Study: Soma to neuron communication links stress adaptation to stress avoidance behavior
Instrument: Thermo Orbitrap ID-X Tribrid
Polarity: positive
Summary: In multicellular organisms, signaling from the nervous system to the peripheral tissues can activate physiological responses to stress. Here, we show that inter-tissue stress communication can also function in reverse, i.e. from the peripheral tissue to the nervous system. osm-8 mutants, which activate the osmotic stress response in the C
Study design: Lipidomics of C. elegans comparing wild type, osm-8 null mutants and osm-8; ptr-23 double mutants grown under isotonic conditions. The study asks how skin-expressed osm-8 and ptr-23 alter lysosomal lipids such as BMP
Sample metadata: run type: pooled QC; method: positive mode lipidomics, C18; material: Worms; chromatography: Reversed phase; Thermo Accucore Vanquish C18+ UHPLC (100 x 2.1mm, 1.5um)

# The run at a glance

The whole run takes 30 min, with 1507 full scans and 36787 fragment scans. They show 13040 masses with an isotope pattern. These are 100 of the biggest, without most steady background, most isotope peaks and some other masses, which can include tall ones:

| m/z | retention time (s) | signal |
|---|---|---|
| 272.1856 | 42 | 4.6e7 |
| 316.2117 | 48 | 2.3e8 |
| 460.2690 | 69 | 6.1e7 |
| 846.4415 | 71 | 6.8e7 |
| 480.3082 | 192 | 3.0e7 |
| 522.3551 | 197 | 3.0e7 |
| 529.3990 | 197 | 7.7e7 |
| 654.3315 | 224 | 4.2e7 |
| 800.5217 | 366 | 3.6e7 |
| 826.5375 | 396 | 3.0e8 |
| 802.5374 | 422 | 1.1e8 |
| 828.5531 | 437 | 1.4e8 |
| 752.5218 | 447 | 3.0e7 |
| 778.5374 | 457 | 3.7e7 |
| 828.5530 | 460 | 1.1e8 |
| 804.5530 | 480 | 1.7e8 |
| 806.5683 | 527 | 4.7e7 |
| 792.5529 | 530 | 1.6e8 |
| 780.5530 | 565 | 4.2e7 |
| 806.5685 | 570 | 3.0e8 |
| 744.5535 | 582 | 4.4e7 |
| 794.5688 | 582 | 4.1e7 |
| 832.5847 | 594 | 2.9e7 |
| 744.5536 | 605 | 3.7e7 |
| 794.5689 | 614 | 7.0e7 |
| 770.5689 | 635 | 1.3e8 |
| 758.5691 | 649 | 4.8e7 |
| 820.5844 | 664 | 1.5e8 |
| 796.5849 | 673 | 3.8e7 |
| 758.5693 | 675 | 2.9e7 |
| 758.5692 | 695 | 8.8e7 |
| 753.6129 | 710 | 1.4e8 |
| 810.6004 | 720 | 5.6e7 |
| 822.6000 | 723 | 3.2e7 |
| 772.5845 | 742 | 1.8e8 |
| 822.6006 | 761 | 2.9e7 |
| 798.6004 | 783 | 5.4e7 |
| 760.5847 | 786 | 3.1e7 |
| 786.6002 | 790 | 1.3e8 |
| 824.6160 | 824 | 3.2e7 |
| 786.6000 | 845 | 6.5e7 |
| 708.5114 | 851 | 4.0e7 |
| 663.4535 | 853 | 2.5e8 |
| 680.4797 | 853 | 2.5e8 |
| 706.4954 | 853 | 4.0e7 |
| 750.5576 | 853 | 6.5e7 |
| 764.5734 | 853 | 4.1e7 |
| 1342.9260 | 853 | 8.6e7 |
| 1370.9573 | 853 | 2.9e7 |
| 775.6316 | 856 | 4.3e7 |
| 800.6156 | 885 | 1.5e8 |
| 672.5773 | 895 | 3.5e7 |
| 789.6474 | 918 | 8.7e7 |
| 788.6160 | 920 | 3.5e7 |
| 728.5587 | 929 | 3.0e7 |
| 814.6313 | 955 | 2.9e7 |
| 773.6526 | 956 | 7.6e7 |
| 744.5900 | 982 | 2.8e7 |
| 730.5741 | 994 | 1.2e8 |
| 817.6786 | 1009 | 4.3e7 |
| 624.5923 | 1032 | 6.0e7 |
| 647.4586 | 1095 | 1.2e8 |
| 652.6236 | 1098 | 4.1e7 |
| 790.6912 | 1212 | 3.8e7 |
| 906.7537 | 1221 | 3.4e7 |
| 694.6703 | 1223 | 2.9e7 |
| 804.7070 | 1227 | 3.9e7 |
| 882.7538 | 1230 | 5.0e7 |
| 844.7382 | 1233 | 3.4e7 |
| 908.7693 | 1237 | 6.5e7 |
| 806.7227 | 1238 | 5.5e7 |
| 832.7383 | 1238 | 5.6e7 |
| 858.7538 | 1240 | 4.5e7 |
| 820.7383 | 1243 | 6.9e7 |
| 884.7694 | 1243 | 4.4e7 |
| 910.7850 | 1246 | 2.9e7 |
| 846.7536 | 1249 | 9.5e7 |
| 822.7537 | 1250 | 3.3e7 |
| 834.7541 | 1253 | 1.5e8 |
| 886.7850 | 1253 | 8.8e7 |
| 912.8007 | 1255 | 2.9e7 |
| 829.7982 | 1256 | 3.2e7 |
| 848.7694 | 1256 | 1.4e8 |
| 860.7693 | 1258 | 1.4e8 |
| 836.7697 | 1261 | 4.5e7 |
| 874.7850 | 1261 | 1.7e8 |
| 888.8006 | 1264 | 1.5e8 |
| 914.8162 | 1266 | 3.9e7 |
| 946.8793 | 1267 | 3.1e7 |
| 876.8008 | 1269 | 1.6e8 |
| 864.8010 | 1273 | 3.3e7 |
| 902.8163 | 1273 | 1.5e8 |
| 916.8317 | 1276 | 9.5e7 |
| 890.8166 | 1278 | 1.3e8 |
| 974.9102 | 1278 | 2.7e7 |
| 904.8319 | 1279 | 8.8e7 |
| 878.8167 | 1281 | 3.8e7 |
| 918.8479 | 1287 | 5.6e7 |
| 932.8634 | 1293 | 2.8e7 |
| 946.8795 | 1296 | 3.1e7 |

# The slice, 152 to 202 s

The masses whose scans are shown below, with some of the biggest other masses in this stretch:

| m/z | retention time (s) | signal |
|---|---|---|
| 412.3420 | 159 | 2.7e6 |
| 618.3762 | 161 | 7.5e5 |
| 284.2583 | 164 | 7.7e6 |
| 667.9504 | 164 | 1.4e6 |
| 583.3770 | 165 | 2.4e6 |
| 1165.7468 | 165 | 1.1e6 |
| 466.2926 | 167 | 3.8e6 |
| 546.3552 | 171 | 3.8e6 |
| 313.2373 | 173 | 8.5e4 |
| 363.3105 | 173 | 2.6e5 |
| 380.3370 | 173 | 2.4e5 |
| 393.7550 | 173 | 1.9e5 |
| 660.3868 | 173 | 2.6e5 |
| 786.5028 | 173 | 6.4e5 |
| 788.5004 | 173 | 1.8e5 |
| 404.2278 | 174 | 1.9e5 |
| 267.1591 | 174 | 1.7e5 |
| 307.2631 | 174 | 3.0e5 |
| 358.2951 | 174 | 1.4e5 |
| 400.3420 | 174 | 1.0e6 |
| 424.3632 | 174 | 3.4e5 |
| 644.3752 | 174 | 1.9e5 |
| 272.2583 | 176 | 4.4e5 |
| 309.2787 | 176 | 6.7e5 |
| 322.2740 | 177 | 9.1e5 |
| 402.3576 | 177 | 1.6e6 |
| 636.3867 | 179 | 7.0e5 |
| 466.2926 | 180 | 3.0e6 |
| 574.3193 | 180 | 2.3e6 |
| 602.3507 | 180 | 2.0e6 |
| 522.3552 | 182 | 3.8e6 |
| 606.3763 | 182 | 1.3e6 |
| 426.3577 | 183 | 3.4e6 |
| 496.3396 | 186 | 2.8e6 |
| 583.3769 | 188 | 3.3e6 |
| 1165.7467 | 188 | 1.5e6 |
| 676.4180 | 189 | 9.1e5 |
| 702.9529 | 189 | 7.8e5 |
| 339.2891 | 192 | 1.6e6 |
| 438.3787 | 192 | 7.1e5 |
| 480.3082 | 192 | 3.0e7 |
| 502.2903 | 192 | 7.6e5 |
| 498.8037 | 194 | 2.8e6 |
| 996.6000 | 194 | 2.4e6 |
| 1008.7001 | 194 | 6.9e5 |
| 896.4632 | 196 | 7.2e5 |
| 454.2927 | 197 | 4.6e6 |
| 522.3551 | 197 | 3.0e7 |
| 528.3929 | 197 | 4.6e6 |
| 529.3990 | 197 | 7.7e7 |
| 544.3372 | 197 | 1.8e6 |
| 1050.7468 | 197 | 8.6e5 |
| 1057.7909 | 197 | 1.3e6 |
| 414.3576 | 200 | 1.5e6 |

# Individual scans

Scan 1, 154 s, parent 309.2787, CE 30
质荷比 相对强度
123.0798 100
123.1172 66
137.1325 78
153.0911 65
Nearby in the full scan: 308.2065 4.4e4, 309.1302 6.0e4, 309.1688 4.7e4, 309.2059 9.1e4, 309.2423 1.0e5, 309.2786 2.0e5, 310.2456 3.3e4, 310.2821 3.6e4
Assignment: Composition C20H37O2+; not identified further.
Peak assignments:
- 123.0798: C8H11O+ loss of C12H26O
- 123.1172: C9H15+ loss of C11H22O2
- 137.1325: C10H17+ loss of C10H20O2
- 153.0911: C9H13O2+ loss of C11H24

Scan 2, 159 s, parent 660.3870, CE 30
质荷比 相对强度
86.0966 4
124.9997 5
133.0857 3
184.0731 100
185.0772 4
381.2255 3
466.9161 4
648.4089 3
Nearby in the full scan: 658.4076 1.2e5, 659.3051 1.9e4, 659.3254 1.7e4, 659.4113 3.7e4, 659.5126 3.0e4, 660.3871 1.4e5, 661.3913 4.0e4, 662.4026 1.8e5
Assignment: Composition C33H59NO10P+; not identified further.
Peak assignments:
- 86.0966: C5H12N+
- 124.9997: C2H6O4P+
- 184.0731: C5H15NO4P+

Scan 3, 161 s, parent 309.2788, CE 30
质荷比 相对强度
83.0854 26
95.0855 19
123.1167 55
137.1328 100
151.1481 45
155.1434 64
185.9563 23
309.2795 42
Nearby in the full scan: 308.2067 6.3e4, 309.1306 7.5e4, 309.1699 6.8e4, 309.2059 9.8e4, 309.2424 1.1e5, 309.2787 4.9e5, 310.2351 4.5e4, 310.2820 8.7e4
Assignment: Composition C20H37O2+; not identified further.
Peak assignments:
- 83.0854: C6H11+
- 95.0855: C7H11+
- 123.1167: C9H15+ loss of C11H22O2
- 137.1328: C10H17+ loss of C10H20O2
- 151.1481: C11H19+ loss of C9H18O2
- 155.1434: C10H19O+ loss of C10H18O
- 309.2795: precursor

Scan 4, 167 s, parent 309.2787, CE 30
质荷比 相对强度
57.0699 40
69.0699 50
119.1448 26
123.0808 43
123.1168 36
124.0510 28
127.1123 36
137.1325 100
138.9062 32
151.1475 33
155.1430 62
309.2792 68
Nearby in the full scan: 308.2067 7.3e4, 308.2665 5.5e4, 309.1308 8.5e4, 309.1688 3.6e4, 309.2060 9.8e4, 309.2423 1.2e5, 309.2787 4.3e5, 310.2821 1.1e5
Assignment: Composition C20H37O2+; not identified further.
Peak assignments:
- 57.0699: C4H9+
- 69.0699: C5H9+
- 123.0808: C8H11O+ loss of C12H26O
- 123.1168: C9H15+ loss of C11H22O2
- 127.1123: C8H15O+ loss of C12H22O
- 137.1325: C10H17+ loss of C10H20O2
- 151.1475: C11H19+ loss of C9H18O2
- 155.1430: C10H19O+ loss of C10H18O
- 309.2792: precursor

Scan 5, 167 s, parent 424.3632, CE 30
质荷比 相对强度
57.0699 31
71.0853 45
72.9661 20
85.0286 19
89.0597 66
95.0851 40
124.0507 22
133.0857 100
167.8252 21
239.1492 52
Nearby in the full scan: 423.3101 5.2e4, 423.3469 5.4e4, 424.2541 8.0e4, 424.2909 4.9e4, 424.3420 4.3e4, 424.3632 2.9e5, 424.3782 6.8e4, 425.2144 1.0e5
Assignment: [M+NH4]+ of C22H46O6; probably Laureth-5, CCCCCCCCCCCCOCCOCCOCCOCCOCCO or a near isomer. Likely class: Organooxygen compounds.
Ranked candidates for C22H46O6 [M+NH4]+:
- Laureth-5, CCCCCCCCCCCCOCCOCCOCCOCCOCCO 0.29
- CCCCCCCCCCC(C)OCCOCCOCCOCCOCCO 0.17
- other 0.54
Peak assignments:
- 57.0699: C4H9+
- 71.0853: C5H11+
- 85.0286: C4H5O2+
- 95.0851: C7H11+
- 124.0507: C7H8O2+•
- 239.1492: C10H23O6+ loss of C12H27N

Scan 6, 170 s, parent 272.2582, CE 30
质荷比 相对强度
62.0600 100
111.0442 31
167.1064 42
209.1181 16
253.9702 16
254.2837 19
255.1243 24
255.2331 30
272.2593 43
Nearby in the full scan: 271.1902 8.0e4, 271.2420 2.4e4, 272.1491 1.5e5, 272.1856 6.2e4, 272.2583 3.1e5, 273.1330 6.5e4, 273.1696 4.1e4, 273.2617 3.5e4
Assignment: N-acylethanolamine; NAE 14:0; C16H33NO2; [M+H]+.
Peak assignments:
- 62.0600: C2H8NO+
- 272.2593: precursor

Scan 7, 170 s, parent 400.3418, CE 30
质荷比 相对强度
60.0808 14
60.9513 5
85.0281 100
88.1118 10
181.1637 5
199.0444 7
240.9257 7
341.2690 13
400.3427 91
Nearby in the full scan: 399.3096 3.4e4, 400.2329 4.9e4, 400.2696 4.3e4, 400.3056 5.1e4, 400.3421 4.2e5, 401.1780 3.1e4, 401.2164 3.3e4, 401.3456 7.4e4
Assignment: CAR 16:0, C23H45NO4, [M+H]+; acylcarnitine by its class-specific fragments.
Peak assignments:
- 60.0808: C3H10N+
- 85.0281: C4H5O2+
- 88.1118: C5H14N+
- 341.2690: C20H37O4+ loss of C3H9N
- 400.3427: precursor

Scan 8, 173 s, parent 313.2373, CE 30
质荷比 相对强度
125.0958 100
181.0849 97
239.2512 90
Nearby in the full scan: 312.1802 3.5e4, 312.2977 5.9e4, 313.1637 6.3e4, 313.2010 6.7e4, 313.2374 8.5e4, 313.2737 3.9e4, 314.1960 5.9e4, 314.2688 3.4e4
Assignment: Composition C18H33O4+; not identified further. A better scan would help confirm this. The spectrum may be mixed.

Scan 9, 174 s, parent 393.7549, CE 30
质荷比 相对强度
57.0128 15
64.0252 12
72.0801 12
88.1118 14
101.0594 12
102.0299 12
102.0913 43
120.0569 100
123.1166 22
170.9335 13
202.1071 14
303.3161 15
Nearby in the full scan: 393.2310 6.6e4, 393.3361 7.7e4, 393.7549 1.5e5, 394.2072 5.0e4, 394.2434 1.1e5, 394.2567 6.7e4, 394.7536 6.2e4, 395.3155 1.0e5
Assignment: By mass alone: 123.1166 C9H15+, 102.0913 C5H12NO+, 101.0594 C5H9O2+, 88.1118 C5H14N+. No formula scored well. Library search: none. The spectrum may be mixed.

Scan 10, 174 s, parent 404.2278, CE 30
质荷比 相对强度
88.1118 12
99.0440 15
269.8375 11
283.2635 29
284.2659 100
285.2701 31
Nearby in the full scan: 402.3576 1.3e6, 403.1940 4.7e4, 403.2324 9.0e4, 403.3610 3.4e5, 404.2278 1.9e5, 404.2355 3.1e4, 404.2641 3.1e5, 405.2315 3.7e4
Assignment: By mass alone: 99.0440 C5H7O2+, 88.1118 C5H14N+. No formula scored well. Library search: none. The spectrum may be mixed.

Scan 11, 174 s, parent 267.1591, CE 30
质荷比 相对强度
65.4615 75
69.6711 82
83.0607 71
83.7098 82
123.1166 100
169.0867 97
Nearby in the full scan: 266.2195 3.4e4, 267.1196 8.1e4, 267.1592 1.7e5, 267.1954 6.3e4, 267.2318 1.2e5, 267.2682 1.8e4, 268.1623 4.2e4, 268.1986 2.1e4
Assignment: Tentative composition C15H23O4+. A better scan would help confirm this. Some main peaks are unassigned, so the spectrum may be mixed. The spectrum may be mixed.

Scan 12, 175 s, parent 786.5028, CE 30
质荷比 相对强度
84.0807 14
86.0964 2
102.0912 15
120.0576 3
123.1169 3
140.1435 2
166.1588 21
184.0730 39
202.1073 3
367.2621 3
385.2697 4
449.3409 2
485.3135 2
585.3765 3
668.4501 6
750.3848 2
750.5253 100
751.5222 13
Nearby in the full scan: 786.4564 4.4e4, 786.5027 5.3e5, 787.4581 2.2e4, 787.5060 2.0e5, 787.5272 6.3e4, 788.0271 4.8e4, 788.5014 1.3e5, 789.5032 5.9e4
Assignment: Losses from the precursor: HCl to 750.5253. By mass alone: 166.1588 C11H20N+, 102.0912 C5H12NO+, 84.0807 C5H10N+. No formula scored well. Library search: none.

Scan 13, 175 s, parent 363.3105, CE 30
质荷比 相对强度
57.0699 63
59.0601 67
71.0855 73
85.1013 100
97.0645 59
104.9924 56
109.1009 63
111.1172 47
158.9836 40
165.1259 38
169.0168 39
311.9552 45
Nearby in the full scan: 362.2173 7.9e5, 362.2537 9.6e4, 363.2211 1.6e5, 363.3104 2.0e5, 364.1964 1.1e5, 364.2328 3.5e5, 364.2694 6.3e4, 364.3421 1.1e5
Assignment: Tentative composition C20H43O5+. The spectrum may be mixed.
Peak assignments:
- 57.0699: C4H9+
- 71.0855: C5H11+
- 85.1013: C6H13+
- 97.0645: C6H9O+
- 109.1009: C8H13+
- 111.1172: C8H15+

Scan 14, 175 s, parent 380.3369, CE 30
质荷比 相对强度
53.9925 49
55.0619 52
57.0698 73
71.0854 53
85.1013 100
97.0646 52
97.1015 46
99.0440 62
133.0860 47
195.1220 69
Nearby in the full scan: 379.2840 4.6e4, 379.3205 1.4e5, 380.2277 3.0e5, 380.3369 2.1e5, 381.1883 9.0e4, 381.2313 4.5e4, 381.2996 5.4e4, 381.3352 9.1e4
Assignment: [M+NH4]+ of C20H42O5; probably 3,6,9,12-Tetraoxatetracosan-1-ol, CCCCCCCCCCCCOCCOCCOCCOCCO or a near isomer. The spectrum may be mixed.
Ranked candidates for C20H42O5 [M+NH4]+:
- 3,6,9,12-Tetraoxatetracosan-1-ol, CCCCCCCCCCCCOCCOCCOCCOCCO 0.43
- 2-[2-[2-[2-(3-methylundecoxy)ethoxy]ethoxy]ethoxy]ethanol, CCCCCCCCC(C)CCOCCOCCOCCOCCO 0.06
- other 0.51
Peak assignments:
- 57.0698: C4H9+
- 71.0854: C5H11+
- 85.1013: C6H13+
- 97.0646: C6H9O+
- 97.1015: C7H13+
- 99.0440: C5H7O2+
- 195.1220: C8H19O5+ loss of C12H27N

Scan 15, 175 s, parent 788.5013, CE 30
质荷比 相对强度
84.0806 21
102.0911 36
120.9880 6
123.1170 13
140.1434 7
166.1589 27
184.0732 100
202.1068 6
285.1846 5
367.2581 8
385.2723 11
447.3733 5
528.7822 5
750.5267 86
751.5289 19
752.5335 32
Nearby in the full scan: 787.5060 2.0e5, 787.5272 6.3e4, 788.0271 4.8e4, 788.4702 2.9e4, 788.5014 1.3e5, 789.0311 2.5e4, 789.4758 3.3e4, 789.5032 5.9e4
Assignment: By mass alone: 166.1589 C11H20N+, 140.1434 C9H18N+, 123.1170 C9H15+, 102.0911 C5H12NO+, 84.0806 C5H10N+. No formula scored well. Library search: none. The spectrum may be mixed.

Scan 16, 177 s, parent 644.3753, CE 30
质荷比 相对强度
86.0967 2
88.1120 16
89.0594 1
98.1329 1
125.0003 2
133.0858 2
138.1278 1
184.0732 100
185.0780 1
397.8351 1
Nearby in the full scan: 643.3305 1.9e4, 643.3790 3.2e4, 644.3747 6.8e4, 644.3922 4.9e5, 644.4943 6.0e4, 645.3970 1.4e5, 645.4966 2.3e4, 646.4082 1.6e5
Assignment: By mass alone: 88.1120 C5H14N+. Formula candidates: C34H55NNaO9+ 0.08. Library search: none. The spectrum may be mixed.

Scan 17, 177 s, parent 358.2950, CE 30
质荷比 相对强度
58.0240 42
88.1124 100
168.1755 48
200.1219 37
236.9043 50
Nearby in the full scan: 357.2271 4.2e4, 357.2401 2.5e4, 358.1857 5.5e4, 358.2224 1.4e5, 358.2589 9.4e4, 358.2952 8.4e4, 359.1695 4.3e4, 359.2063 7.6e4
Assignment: Tentative composition C20H40NO4+. The spectrum may be mixed.

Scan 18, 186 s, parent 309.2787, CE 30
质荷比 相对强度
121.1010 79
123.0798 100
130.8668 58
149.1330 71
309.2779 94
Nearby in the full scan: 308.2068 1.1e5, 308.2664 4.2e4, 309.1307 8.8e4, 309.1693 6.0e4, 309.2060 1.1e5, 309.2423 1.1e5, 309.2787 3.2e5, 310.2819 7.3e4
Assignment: Composition C20H37O2+; not identified further.
Ranked candidates for C20H36O2 [M+H]+:
- Sclareol, C=CC(C)(O)CCC1C(C)(O)CCC2C(C)(C)CCCC21C 0.26
- 2-pentadecyl-2,3-dihydropyran-6-one, CCCCCCCCCCCCCCCC1CC=CC(=O)O1 0.15
- [(Z)-non-6-enyl] undec-10-enoate, C=CCCCCCCCCC(=O)OCCCCCC=CCC 0.15
- other 0.44
Peak assignments:
- 121.1010: C9H13+ loss of C11H24O2
- 123.0798: C8H11O+ loss of C12H26O
- 149.1330: C11H17+ loss of C9H20O2
- 309.2779: precursor

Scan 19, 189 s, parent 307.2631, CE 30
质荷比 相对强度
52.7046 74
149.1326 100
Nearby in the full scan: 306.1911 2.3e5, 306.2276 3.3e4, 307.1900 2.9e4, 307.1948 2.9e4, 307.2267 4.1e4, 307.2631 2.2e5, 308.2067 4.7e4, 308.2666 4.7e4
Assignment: Composition C20H35O2+; not identified further. A better scan would help confirm this.
Ranked candidates for C20H34O2 [M+H]+:
- [4-(4-propylcyclohexyl)cyclohexyl] pent-2-enoate, CCC=CC(=O)OC1CCC(C2CCC(CCC)CC2)CC1 0.15
- 16-hydroxy-2,6,10,14-tetramethylhexadeca-2,6,14-trien-4-one, CC(C)=CC(=O)CC(C)=CCCC(C)CCCC(C)=CCO 0.09
- 16-hydroxy-2,6,10,14-tetramethylhexadeca-2,6,10-trien-4-one, CC(C)=CC(=O)CC(C)=CCCC(C)=CCCC(C)CCO 0.06
- other 0.70
Peak assignments:
- 149.1326: C11H17+ loss of C9H18O2

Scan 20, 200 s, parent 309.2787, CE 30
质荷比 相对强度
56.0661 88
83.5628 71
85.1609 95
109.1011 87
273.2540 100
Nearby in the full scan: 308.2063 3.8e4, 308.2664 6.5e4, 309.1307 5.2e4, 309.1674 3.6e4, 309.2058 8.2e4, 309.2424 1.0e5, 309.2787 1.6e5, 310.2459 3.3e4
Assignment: Tentative composition C20H37O2+. Some main peaks are unassigned, so the spectrum may be mixed. The spectrum may be mixed.

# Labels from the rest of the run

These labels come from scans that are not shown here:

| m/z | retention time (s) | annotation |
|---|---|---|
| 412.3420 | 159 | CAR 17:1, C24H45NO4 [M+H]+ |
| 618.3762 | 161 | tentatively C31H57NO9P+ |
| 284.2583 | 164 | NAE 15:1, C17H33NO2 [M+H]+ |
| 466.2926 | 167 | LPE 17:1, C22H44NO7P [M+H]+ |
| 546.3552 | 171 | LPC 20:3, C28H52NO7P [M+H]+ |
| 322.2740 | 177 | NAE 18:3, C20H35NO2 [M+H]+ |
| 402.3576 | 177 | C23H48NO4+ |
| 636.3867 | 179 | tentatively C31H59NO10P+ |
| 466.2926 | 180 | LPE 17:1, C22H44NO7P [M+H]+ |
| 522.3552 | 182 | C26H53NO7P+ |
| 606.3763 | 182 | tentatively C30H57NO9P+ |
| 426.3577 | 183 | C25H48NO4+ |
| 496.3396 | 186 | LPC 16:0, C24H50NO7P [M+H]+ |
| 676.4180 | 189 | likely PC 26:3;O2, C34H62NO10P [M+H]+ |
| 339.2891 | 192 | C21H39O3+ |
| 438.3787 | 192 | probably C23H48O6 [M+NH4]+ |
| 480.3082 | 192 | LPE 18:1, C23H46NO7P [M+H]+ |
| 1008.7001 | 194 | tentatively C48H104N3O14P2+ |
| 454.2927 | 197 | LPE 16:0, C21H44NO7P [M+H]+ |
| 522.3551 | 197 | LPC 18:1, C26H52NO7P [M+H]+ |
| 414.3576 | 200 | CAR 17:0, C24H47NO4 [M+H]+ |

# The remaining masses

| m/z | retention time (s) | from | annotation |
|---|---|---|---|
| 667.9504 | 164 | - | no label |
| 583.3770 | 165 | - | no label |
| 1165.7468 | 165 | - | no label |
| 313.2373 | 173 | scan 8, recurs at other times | probably C18H33O4+ (the spectrum may be mixed) (perhaps background, or a peak's tail) |
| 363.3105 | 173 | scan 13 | tentatively C20H43O5+ (the spectrum may be mixed) |
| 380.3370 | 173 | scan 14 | likely 3,6,9,12-Tetraoxatetracosan-1-ol or an isomer, C20H42O5 [M+NH4]+ (the spectrum may be mixed), usually a lab contaminant |
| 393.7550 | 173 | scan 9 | no label |
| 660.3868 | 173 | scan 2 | C33H59NO10P+ |
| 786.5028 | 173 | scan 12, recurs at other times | no label (perhaps background, or a peak's tail) |
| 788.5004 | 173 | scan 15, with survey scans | probably an isotope peak of 786.5028 |
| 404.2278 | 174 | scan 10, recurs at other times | no label (perhaps background, or a peak's tail) |
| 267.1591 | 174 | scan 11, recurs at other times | tentatively C15H23O4+ (the spectrum may be mixed) (perhaps background, or a peak's tail) |
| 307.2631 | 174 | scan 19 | probably C20H35O2+ |
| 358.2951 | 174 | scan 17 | tentatively C20H40NO4+ (the spectrum may be mixed) |
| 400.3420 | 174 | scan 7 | CAR 16:0, C23H45NO4 [M+H]+ |
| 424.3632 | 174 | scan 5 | likely Laureth-5 or an isomer, C22H46O6 [M+NH4]+, usually a lab contaminant |
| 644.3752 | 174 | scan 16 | no label |
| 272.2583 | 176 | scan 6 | NAE 14:0, C16H33NO2 [M+H]+ |
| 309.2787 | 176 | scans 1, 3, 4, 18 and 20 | C20H37O2+ |
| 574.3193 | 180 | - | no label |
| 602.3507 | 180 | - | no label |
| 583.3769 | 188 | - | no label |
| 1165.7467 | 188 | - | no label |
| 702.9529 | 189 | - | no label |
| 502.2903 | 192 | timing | probably [M+Na]+ of the molecule that gives 480.3082 (LPE 18:1) |
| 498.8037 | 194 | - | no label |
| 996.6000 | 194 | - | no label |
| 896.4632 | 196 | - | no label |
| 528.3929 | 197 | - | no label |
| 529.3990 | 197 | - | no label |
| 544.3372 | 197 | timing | probably [M+Na]+ of the molecule that gives 522.3551 (LPC 18:1) |
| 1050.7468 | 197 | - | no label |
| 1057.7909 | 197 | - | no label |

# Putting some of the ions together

- At 192 s, 2 masses probably come from one molecule, LPE 18:1 (C23H46NO7P): 480.3082 [M+H]+ and 502.2903 [M+Na]+.
- At 197 s, 2 masses probably come from one molecule, LPC 18:1 (C26H52NO7P): 522.3551 [M+H]+ and 544.3372 [M+Na]+.